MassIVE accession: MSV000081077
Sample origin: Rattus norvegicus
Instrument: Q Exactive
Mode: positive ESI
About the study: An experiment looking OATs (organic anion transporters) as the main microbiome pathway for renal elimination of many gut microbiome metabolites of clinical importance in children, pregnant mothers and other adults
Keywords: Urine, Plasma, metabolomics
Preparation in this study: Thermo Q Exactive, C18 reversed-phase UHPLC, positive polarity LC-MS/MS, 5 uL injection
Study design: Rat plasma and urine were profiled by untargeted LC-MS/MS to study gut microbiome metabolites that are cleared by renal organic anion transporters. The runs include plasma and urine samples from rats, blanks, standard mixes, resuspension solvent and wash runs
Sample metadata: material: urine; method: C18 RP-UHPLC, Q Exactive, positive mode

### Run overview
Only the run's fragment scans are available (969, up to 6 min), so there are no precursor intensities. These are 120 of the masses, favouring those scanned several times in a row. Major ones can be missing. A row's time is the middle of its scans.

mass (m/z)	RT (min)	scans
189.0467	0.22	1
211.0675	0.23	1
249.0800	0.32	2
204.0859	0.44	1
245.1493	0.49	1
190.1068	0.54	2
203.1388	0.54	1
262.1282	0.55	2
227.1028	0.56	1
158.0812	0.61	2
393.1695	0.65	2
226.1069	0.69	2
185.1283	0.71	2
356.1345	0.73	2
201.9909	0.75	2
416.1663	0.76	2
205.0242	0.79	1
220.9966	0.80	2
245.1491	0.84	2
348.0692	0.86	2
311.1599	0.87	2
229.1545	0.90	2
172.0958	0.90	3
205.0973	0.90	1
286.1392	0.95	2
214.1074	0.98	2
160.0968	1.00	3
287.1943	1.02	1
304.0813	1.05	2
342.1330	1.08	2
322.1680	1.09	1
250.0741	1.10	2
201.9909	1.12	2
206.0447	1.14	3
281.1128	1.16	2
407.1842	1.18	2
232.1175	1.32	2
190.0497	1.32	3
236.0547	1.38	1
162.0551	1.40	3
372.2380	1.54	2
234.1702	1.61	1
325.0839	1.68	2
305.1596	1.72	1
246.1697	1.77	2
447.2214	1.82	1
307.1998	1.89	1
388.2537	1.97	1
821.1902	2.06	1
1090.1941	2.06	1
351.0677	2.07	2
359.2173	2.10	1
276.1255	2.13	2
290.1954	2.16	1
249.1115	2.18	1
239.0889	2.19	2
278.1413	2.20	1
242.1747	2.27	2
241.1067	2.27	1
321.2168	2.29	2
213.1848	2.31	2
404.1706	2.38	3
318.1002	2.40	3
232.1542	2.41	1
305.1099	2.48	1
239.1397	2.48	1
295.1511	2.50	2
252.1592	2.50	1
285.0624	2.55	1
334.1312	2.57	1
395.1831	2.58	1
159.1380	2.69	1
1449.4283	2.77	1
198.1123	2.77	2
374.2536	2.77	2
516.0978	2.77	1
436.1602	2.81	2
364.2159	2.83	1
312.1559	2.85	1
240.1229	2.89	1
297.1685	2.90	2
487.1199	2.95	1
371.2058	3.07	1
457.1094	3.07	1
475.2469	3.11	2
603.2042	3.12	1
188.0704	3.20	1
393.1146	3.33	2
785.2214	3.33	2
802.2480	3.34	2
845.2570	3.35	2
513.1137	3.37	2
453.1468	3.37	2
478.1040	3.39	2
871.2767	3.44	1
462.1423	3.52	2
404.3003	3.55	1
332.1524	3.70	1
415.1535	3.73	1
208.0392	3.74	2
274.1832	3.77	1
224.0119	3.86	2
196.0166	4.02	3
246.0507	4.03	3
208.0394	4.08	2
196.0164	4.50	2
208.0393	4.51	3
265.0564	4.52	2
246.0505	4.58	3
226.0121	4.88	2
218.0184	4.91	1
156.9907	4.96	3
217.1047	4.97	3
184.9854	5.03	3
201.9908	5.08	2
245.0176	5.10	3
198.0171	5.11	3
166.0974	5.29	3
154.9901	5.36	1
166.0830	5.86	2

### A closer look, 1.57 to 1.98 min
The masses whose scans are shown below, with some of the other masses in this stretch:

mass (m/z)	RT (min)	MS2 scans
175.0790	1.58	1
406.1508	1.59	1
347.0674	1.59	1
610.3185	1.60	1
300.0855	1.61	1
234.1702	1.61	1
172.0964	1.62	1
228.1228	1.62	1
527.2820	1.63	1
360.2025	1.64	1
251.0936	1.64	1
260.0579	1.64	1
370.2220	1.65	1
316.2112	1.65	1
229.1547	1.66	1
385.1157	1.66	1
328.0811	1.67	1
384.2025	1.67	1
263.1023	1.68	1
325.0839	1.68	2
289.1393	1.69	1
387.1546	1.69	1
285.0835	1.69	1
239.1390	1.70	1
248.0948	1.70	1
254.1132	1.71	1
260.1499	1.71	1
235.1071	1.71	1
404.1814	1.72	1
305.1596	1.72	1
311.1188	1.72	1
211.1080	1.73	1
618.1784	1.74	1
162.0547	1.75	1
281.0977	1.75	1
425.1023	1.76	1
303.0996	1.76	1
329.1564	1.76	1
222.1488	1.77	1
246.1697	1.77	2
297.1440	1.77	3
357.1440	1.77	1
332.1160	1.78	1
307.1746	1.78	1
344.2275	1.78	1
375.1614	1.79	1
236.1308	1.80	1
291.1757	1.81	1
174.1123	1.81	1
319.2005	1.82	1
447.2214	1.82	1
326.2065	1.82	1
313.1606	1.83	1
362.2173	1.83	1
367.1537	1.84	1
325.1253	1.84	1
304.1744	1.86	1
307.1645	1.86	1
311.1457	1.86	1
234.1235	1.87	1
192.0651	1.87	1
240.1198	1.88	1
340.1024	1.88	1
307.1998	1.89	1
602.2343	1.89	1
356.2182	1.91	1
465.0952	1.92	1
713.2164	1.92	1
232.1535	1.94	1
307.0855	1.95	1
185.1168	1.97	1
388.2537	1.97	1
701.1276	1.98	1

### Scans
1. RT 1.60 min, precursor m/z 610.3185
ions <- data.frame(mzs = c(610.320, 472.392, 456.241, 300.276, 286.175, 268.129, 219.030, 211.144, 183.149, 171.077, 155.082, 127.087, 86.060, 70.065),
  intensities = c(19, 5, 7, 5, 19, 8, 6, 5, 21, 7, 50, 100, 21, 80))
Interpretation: Ion C27H44N7O9+, likely [M+H]+ of C27H43N7O9; structure open. (p = 0.92).
Peaks: 610.320 C27H44N7O9+ precursor | 456.241 C15H34N7O9+ | 300.276 C15H34N5O+ | 286.175 C13H24N3O4+ | 211.144 C11H19N2O2+ | 183.149 C10H19N2O+ | 171.077 C7H11N2O3+ | 155.082 C7H11N2O2+ | 127.087 C6H11N2O+ | 86.060 C4H8NO+ | 70.065 C4H8N+
Ranked candidates for C27H43N7O9 [M+H]+: CC(C)CC(NC(=O)C1CCCN1C(=O)CNC(=O)C1CC(O)CN1C(=O)C1CCCN1C(=O)CN)C(=O)NCC(=O)O (in silico): 0.18 | something else: 0.82

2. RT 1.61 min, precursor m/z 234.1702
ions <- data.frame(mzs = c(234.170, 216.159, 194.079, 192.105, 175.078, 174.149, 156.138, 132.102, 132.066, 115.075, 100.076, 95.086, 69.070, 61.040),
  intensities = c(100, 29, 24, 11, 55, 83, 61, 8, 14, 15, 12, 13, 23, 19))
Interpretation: Ion C11H24NO4+, likely [M+H]+ of C11H23NO4; structure open. (p = 0.94).
Peaks: 234.170 C11H24NO4+ precursor | 216.159 C11H22NO3+ (loss of H2O) | 174.149 C9H20NO2+ (loss of C2H4O2) | 156.138 C9H18NO+ (loss of C2H6O3) | 132.102 C6H14NO2+ | 132.066 C5H10NO3+ | 115.075 C6H11O2+ | 100.076 C5H10NO+ | 95.086 C7H11+ | 69.070 C5H9+

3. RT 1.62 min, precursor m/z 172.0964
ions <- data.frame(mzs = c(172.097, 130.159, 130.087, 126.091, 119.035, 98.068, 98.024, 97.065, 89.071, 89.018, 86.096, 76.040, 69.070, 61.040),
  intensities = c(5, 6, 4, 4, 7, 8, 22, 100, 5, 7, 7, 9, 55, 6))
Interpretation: Ion C8H14NO3+, likely [M+H]+ of C8H13NO3; structure open. (p = 0.98). Class: Carboxylic acids and derivatives.
Peaks: 172.097 C8H14NO3+ precursor | 130.087 C6H12NO2+ (loss of C2H2O) | 98.024 C4H4NO2+ (loss of C4H10O) | 97.065 C6H9O+ (loss of C2H5NO2) | 86.096 C5H12N+ (loss of C3H2O3) | 76.040 C2H6NO2+ (loss of C6H8O) | 69.070 C5H9+

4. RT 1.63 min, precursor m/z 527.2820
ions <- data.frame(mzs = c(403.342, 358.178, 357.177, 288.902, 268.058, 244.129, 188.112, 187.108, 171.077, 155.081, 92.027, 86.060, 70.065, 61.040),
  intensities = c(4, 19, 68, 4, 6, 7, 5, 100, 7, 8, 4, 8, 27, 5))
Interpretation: Ion C23H39N6O8+, likely [M+H]+ of C23H38N6O8; structure open. (p = 0.83).
Peaks: 357.177 C15H25N4O6+ | 244.129 C10H18N3O4+ | 187.108 C8H15N2O3+ | 171.077 C7H11N2O3+ | 155.081 C7H11N2O2+ | 86.060 C4H8NO+ | 70.065 C4H8N+

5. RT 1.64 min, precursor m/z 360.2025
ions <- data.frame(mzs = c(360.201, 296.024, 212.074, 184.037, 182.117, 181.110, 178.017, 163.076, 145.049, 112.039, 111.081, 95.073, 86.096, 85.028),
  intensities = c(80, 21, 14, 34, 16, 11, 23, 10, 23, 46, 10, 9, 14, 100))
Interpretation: Low-mass fragments fit 112.039 C5H6NO2+, 111.081 C7H11O+, 86.096 C5H12N+, 85.028 C4H5O2+. Formula: undetermined. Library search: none.

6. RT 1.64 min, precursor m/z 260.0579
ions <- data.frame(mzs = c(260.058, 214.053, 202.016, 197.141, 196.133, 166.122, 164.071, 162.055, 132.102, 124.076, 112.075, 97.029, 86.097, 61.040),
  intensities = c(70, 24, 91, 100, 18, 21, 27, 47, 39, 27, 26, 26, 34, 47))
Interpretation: Losses from the precursor: CH2O2 to 214.053. Low-mass fragments fit 97.029 C5H5O2+, 86.097 C5H12N+. Formula: undetermined. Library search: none.

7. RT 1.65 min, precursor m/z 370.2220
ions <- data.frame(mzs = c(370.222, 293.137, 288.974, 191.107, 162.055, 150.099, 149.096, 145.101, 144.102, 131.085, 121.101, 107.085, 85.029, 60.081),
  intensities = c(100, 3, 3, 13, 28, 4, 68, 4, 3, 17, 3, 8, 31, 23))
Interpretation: acylcarnitine; CAR 12:3;O2; C19H31NO6; [M+H]+.
Peaks: 370.222 C19H32NO6+ precursor | 293.137 C16H21O5+ | 191.107 C12H15O2+ | 162.055 C9H8NO2+ | 149.096 C10H13O+ | 145.101 C11H13+ | 144.102 C7H14NO2+ | 131.085 C10H11+ | 121.101 C9H13+ | 107.085 C8H11+ | 85.029 C4H5O2+ | 60.081 C3H10N+

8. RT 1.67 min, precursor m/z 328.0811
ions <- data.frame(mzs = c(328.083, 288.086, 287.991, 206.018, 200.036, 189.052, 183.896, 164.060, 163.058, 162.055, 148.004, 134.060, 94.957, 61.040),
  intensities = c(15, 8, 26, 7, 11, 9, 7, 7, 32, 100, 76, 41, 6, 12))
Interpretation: Best ion formula, uncertain: C17H14NO6+. (p = 0.74).
Peaks: 328.083 C17H14NO6+ precursor | 162.055 C9H8NO2+ | 134.060 C8H8NO+

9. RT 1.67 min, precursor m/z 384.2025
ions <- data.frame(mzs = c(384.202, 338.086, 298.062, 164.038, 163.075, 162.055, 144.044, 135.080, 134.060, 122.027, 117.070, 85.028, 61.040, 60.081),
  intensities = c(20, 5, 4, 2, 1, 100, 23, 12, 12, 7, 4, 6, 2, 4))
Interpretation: Low-mass fragments fit 85.028 C4H5O2+. Candidate ion formulas, none certain: C20H34NO2S2+ 0.30. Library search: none.

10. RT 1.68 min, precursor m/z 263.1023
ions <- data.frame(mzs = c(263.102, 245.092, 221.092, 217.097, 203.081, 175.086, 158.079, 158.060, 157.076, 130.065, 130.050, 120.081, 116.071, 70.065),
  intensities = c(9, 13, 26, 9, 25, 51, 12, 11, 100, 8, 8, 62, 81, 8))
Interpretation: Ion formula C13H15N2O4+; adduct and structure open. (p = 0.92).
Peaks: 263.102 C13H15N2O4+ precursor | 245.092 C13H13N2O3+ (loss of H2O) | 221.092 C11H13N2O3+ (loss of C2H2O) | 217.097 C12H13N2O2+ (loss of CH2O2) | 203.081 C11H11N2O2+ (loss of C2H4O2) | 175.086 C10H11N2O+ (loss of C3H4O3) | 158.060 C10H8NO+ | 157.076 C10H9N2+ | 130.065 C9H8N+ | 130.050 C5H8NO3+ | 120.081 C8H10N+ | 116.071 C5H10NO2+ | 70.065 C4H8N+
Ranked candidates for C13H14N2O4 [M+H]+: CC(=O)N1C(C(=O)O)CC2(O)c3ccccc3NC12: 0.16 | something else: 0.84

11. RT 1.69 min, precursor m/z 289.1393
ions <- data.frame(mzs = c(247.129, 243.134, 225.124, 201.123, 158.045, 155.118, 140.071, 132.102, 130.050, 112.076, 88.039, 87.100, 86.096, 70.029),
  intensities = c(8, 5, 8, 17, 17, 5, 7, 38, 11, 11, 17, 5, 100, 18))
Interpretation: Ion C12H21N2O6+, likely [M+H]+ of C12H20N2O6; structure open. (p = 0.99). Class: Carboxylic acids and derivatives.
Peaks: 247.129 C10H19N2O5+ (loss of C2H2O) | 243.134 C11H19N2O4+ (loss of CH2O2) | 225.124 C11H17N2O3+ (loss of CH2O2 + H2O) | 201.123 C9H17N2O3+ (loss of C3H4O3) | 158.045 C6H8NO4+ | 155.118 C8H15N2O+ | 140.071 C7H10NO2+ | 132.102 C6H14NO2+ | 130.050 C5H8NO3+ | 112.076 C6H10NO+ | 88.039 C3H6NO2+ | 86.096 C5H12N+ | 70.029 C3H4NO+

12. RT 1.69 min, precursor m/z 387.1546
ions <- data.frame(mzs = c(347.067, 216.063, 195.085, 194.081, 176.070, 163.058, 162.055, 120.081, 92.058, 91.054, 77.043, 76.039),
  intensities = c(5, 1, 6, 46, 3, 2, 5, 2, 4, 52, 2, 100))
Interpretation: Ion formula C20H23N2O6+; adduct and structure open. (p = 0.98). Class: Carboxylic acids and derivatives.
Peaks: 194.081 C10H12NO3+ | 162.055 C9H8NO2+ | 91.054 C7H7+ | 76.039 C2H6NO2+

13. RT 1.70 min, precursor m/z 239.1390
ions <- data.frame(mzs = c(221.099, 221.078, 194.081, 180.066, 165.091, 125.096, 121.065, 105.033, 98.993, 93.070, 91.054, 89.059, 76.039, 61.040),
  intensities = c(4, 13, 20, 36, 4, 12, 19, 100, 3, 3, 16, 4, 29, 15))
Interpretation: Ion C12H19N2O3+, likely [M+NH4]+ of C12H15NO3; structure open. (p = 0.86).
Peaks: 194.081 C10H12NO3+ (loss of C2H7N) | 180.066 C9H10NO3+ (loss of C3H9N) | 165.091 C10H13O2+ (loss of C2H6N2O) | 125.096 C8H13O+ | 121.065 C8H9O+ | 105.033 C7H5O+ | 91.054 C7H7+ | 76.039 C2H6NO2+

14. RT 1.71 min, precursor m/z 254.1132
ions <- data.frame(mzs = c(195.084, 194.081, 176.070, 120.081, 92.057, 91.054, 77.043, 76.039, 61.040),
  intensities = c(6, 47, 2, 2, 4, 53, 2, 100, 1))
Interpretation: Formula only (level 4): ion C11H16N3O4+; adduct uncertain.
Peaks: 194.081 C10H12NO3+ (loss of CH4N2O) | 91.054 C7H7+ | 76.039 C2H6NO2+

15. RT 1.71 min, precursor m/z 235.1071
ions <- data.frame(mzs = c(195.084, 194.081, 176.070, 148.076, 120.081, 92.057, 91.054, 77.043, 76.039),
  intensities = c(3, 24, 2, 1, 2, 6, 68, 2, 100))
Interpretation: Ion formula C12H15N2O3+; adduct and structure open. (p = 0.98).
Peaks: 194.081 C10H12NO3+ (loss of C2H3N) | 91.054 C7H7+ | 76.039 C2H6NO2+

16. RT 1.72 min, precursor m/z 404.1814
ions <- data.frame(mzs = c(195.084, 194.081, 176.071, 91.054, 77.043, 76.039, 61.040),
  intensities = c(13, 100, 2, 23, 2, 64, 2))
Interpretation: [2M+NH4]+ of C10H11NO3, probably Phenylacetylglycine, O=C(O)CNC(=O)Cc1ccccc1. (p = 0.83). Class: Carboxylic acids and derivatives. This ion alone may not settle the call.
Peaks: 194.081 C10H12NO3+ | 91.054 C7H7+ benzyl/tropylium | 76.039 C2H6NO2+

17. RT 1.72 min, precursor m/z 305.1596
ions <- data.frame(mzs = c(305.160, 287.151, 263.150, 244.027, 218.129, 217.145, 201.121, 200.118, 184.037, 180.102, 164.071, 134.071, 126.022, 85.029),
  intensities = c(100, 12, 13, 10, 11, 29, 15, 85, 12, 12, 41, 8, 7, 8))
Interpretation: Losses from the precursor: H2O to 287.151, C2H2O to 263.150. Candidate ion formulas, none certain: C15H21N4O3+ 0.70. Top candidate: [M+H]+ of C15H20N4O3. If C15H21N4O3+: fragment formulas: 287.151 C15H19N4O2+, 263.150 C13H19N4O2+, 218.129 C12H16N3O+, 217.145 C12H17N4+, 200.118 C12H14N3+, 180.102 C10H14NO2+, 164.071 C9H10NO2+, 134.071 C7H8N3+, 85.029 C4H5O2+. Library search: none.

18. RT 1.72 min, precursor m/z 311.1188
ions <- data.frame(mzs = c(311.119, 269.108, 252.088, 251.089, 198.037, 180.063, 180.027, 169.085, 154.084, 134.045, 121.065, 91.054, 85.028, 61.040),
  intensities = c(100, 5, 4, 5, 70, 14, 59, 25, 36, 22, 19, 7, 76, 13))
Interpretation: Appears at about the same time as scan 11, and together they fit one molecule, C12H20N2O6, as [M+H]+ there and [M+Na]+ here. Without that clue: Low-mass fragments fit 121.065 C8H9O+, 91.054 C7H7+, 85.028 C4H5O2+. Formula: undetermined. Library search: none.

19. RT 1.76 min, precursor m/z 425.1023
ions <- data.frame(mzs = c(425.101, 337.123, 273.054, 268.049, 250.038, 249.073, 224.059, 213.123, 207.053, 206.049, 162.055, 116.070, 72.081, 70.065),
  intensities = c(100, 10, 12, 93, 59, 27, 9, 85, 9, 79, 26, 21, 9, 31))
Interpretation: Low-mass fragments fit 116.070 C5H10NO2+, 72.081 C4H10N+, 70.065 C4H8N+. Candidate ion formulas, none certain: C18H21N2O8S+ 0.09. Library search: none.

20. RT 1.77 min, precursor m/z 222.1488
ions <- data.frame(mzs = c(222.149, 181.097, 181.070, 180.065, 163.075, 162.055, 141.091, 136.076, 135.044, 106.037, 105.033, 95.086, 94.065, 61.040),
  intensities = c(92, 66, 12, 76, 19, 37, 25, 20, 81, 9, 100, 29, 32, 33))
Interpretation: Best ion formula, uncertain: C13H20NO2+. (p = 0.81).
Peaks: 222.149 C13H20NO2+ precursor | 163.075 C10H11O2+ (loss of C3H9N) | 141.091 C8H13O2+ (loss of C5H7N) | 136.076 C8H10NO+ (loss of C5H10O) | 135.044 C8H7O2+ (loss of C5H13N) | 105.033 C7H5O+ | 95.086 C7H11+ | 94.065 C6H8N+

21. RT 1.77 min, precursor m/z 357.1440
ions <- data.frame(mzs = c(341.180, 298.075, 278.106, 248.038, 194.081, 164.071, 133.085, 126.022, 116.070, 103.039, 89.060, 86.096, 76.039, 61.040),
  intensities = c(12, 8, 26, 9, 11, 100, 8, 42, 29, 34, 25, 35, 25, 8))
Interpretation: Ion C19H21N2O5+, likely [M+H]+ of C19H20N2O5; structure open. (p = 0.78).
Peaks: 278.106 C17H14N2O2+• | 194.081 C10H12NO3+ | 164.071 C9H10NO2+ | 116.070 C5H10NO2+ | 103.039 C4H7O3+ | 86.096 C5H12N+ | 76.039 C2H6NO2+

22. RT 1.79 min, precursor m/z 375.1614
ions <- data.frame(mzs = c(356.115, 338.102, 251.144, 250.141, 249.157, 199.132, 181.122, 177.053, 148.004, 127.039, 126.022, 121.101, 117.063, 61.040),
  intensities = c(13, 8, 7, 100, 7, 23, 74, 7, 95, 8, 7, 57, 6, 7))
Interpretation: Low-mass fragments fit 127.039 C6H7O3+, 121.101 C9H13+. Formula: undetermined. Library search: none.

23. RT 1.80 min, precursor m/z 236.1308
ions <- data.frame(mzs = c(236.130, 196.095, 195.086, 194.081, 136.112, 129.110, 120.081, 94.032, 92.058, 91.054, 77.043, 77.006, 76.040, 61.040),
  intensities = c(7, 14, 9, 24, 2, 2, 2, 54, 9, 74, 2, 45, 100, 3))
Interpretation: Candidate ion formulas, none certain: C10H22NO3S+ 0.74. Top candidate: [M+H]+ of C10H21NO3S. If C10H22NO3S+: assigned product ions: 94.032 C2H8NOS+, 91.054 C7H7+, 77.006 C2H5OS+, 76.040 C2H6NO2+. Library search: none.

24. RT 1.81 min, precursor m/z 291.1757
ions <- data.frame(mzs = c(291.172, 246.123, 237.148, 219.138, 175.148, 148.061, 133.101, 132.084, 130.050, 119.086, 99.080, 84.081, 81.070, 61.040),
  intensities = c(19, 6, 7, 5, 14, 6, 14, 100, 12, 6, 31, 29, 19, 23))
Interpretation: Low-mass fragments fit 133.101 C10H13+, 130.050 C5H8NO3+, 119.086 C9H11+, 84.081 C5H10N+, 81.070 C6H9+. Formula: undetermined. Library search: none.

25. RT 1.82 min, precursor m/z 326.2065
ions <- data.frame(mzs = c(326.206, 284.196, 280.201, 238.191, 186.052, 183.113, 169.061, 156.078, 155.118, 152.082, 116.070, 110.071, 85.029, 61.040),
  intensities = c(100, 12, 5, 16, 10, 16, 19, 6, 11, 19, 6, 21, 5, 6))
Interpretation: Best ion formula, uncertain: C16H28N3O4+. (p = 0.70).
Peaks: 326.206 C16H28N3O4+ precursor | 284.196 C14H26N3O3+ (loss of C2H2O) | 280.201 C15H26N3O2+ (loss of CH2O2) | 238.191 C13H24N3O+ (loss of C3H4O3) | 183.113 C9H15N2O2+ | 169.061 C7H9N2O3+ | 156.078 C6H10N3O2+ | 155.118 C8H15N2O+ | 152.082 C7H10N3O+ | 116.070 C5H10NO2+ | 110.071 C5H8N3+ | 85.029 C4H5O2+

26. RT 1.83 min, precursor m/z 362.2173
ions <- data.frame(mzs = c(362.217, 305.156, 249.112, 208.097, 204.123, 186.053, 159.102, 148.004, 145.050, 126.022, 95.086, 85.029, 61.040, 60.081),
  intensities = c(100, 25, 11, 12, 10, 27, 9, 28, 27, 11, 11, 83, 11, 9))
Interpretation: Low-mass fragments fit 159.102 C8H15O3+, 95.086 C7H11+, 85.029 C4H5O2+, 60.081 C3H10N+. Formula: undetermined. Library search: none.

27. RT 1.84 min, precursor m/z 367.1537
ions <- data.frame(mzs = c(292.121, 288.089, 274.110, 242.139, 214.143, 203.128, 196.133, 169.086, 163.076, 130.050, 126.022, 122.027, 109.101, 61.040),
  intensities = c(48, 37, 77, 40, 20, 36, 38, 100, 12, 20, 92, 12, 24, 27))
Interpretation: Low-mass fragments fit 130.050 C5H8NO3+, 109.101 C8H13+. Candidate ion formulas, none certain: C14H27N2O7S+ 0.12. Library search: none.

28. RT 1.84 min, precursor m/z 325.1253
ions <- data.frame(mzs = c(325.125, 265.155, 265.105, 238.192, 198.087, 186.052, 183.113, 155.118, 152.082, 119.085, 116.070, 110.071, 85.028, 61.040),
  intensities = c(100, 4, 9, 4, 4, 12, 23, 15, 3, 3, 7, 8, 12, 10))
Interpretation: Losses from the precursor: C2H4O2 to 265.105. Low-mass fragments fit 119.085 C9H11+, 116.070 C5H10NO2+, 110.071 C5H8N3+, 85.028 C4H5O2+. Candidate ion formulas, none certain: C12H17N6O5+ 0.21. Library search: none.

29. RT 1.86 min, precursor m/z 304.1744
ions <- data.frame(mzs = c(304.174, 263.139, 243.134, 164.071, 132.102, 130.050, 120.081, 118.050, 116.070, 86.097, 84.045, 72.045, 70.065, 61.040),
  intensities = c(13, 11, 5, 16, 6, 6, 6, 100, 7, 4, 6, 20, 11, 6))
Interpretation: Best ion formula, uncertain: C14H26NO6+. The call may need more than this one scan. (p = 0.79).
Peaks: 304.174 C14H26NO6+ precursor | 164.071 C9H10NO2+

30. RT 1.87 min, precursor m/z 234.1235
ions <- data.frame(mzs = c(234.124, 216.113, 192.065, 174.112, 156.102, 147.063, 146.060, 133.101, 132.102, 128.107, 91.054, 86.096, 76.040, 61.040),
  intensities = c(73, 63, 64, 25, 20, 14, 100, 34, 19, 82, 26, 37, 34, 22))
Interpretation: Best ion formula, uncertain: C12H16N3O2+. (p = 0.79).
Peaks: 234.124 C12H16N3O2+ precursor | 216.113 C12H14N3O+ (loss of H2O) | 156.102 C8H14NO2+ (loss of C4H2N2) | 146.060 C9H8NO+ (loss of C3H8N2O) | 133.101 C10H13+ | 91.054 C7H7+ | 86.096 C5H12N+ | 76.040 C2H6NO2+

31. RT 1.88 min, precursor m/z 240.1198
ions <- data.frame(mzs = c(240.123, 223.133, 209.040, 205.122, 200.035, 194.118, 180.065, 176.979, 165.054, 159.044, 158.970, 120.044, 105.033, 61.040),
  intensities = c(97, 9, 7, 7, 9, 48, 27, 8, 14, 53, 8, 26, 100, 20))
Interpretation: Formula: undetermined. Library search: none.

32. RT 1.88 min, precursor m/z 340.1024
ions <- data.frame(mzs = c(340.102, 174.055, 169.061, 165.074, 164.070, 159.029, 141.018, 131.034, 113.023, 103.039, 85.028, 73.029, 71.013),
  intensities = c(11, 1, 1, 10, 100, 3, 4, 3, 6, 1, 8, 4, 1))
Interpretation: Ion C15H18NO8+, likely [M+H]+ of C15H17NO8; structure open. (p = 0.99). Class: Organooxygen compounds.
Peaks: 340.102 C15H18NO8+ precursor | 164.070 C9H10NO2+ | 141.018 C6H5O4+ | 113.023 C5H5O3+ | 85.028 C4H5O2+
Ranked candidates for C15H17NO8 [M+H]+: O=C1CCc2cc(OC3OC(C(=O)O)C(O)C(O)C3O)ccc2N1: 0.29 | C=CC(=O)Nc1ccc(OC2OC(C(=O)O)C(O)C(O)C2O)cc1: 0.04 | 5-Hydroxy-6-methoxyindole glucuronide, COc1cc2[nH]ccc2cc1OC1OC(C(=O)O)C(O)C(O)C1O: 0.04 | something else: 0.63

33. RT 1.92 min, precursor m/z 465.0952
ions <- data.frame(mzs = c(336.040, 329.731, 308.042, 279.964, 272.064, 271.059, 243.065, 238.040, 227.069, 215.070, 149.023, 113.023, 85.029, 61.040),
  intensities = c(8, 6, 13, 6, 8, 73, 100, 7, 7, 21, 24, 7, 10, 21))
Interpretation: Low-mass fragments fit 113.023 C5H5O3+, 85.029 C4H5O2+. Candidate ion formulas, none certain: C20H21N2O9S+ 0.39. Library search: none.

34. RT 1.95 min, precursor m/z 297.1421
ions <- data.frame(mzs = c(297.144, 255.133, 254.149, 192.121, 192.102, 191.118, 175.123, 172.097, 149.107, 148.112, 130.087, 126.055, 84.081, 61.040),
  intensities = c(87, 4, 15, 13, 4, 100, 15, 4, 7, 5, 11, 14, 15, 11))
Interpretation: Ion C14H21N2O5+, likely [M+H]+ of C14H20N2O5; structure open. (p = 0.73).
Peaks: 297.144 C14H21N2O5+ precursor | 191.118 C11H15N2O+ | 175.123 C11H15N2+ | 149.107 C9H13N2+ | 148.112 C10H14N+ | 130.087 C6H12NO2+ | 126.055 C6H8NO2+ | 84.081 C5H10N+

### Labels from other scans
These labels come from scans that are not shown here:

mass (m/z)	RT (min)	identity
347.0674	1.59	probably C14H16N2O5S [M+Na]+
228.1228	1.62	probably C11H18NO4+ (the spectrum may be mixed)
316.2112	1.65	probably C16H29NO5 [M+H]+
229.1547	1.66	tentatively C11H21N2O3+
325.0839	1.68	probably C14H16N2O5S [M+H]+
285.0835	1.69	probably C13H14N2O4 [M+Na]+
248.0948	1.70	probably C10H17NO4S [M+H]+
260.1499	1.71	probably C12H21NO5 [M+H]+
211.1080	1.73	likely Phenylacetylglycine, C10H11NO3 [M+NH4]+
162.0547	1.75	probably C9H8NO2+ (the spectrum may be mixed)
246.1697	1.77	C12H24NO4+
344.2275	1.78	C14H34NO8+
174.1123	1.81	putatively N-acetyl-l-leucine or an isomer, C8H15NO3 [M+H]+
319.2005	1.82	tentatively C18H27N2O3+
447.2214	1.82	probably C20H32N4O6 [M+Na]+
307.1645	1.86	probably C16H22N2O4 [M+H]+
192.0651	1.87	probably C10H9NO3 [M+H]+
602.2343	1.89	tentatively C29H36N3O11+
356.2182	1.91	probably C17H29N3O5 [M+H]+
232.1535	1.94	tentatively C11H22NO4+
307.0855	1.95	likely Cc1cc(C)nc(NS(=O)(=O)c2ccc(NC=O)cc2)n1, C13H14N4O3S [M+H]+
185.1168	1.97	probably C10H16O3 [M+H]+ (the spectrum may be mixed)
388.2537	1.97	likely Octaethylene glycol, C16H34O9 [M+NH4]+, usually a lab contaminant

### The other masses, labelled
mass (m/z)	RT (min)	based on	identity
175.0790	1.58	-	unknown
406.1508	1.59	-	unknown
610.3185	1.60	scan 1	probably C27H43N7O9 [M+H]+
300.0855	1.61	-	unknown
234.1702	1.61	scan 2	probably C11H23NO4 [M+H]+
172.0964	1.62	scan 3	probably C8H13NO3 [M+H]+
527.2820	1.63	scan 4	probably C23H38N6O8 [M+H]+
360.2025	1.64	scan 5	unknown
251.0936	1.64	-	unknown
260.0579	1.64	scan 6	unknown
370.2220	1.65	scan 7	CAR 12:3;O2, C19H31NO6 [M+H]+
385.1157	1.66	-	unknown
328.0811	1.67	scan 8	tentatively C17H14NO6+
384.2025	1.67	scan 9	unknown
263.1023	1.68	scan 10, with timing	probably [M+H]+ of the molecule that gives 285.0835 (C13H14N2O4)
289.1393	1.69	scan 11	probably C12H20N2O6 [M+H]+
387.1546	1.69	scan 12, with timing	probably [2M+H]+ of the molecule that gives 211.1080 (likely Phenylacetylglycine)
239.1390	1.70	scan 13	probably C12H15NO3 [M+NH4]+
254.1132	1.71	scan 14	C11H16N3O4+
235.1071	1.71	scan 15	C12H15N2O3+
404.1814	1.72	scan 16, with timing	probably [2M+NH4]+ of the molecule that gives 211.1080 (likely Phenylacetylglycine)
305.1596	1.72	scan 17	unknown
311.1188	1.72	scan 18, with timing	probably [M+Na]+ of the molecule that gives 289.1393 (C12H20N2O6)
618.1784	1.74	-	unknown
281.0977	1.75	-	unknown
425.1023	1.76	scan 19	unknown
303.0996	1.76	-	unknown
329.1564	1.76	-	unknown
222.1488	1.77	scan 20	tentatively C13H20NO2+
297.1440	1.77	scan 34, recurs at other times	probably C14H20N2O5 [M+H]+ (perhaps background, or a peak's tail)
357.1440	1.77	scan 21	probably C19H20N2O5 [M+H]+
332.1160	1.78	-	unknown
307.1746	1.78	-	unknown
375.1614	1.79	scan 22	unknown
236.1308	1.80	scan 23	unknown
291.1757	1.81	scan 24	unknown
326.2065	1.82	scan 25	tentatively C16H28N3O4+
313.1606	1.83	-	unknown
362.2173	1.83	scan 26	unknown
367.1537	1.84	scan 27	unknown
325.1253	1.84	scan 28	unknown
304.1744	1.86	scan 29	tentatively C14H26NO6+
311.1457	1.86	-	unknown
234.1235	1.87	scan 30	tentatively C12H16N3O2+
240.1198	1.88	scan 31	unknown
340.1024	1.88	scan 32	probably C15H17NO8 [M+H]+
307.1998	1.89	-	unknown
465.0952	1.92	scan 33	unknown
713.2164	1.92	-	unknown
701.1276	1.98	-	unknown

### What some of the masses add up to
- At 1.69 min, 2 masses probably come from one molecule, C12H20N2O6: 289.1393 [M+H]+ and 311.1188 [M+Na]+.
- At 1.69 min, 2 masses probably come from one molecule, C13H14N2O4: 285.0835 [M+Na]+ and 263.1023 [M+H]+.
- At 1.73 min, 3 masses probably come from one molecule, likely Phenylacetylglycine (C10H11NO3): 211.1080 [M+NH4]+, 387.1546 [2M+H]+ and 404.1814 [2M+NH4]+.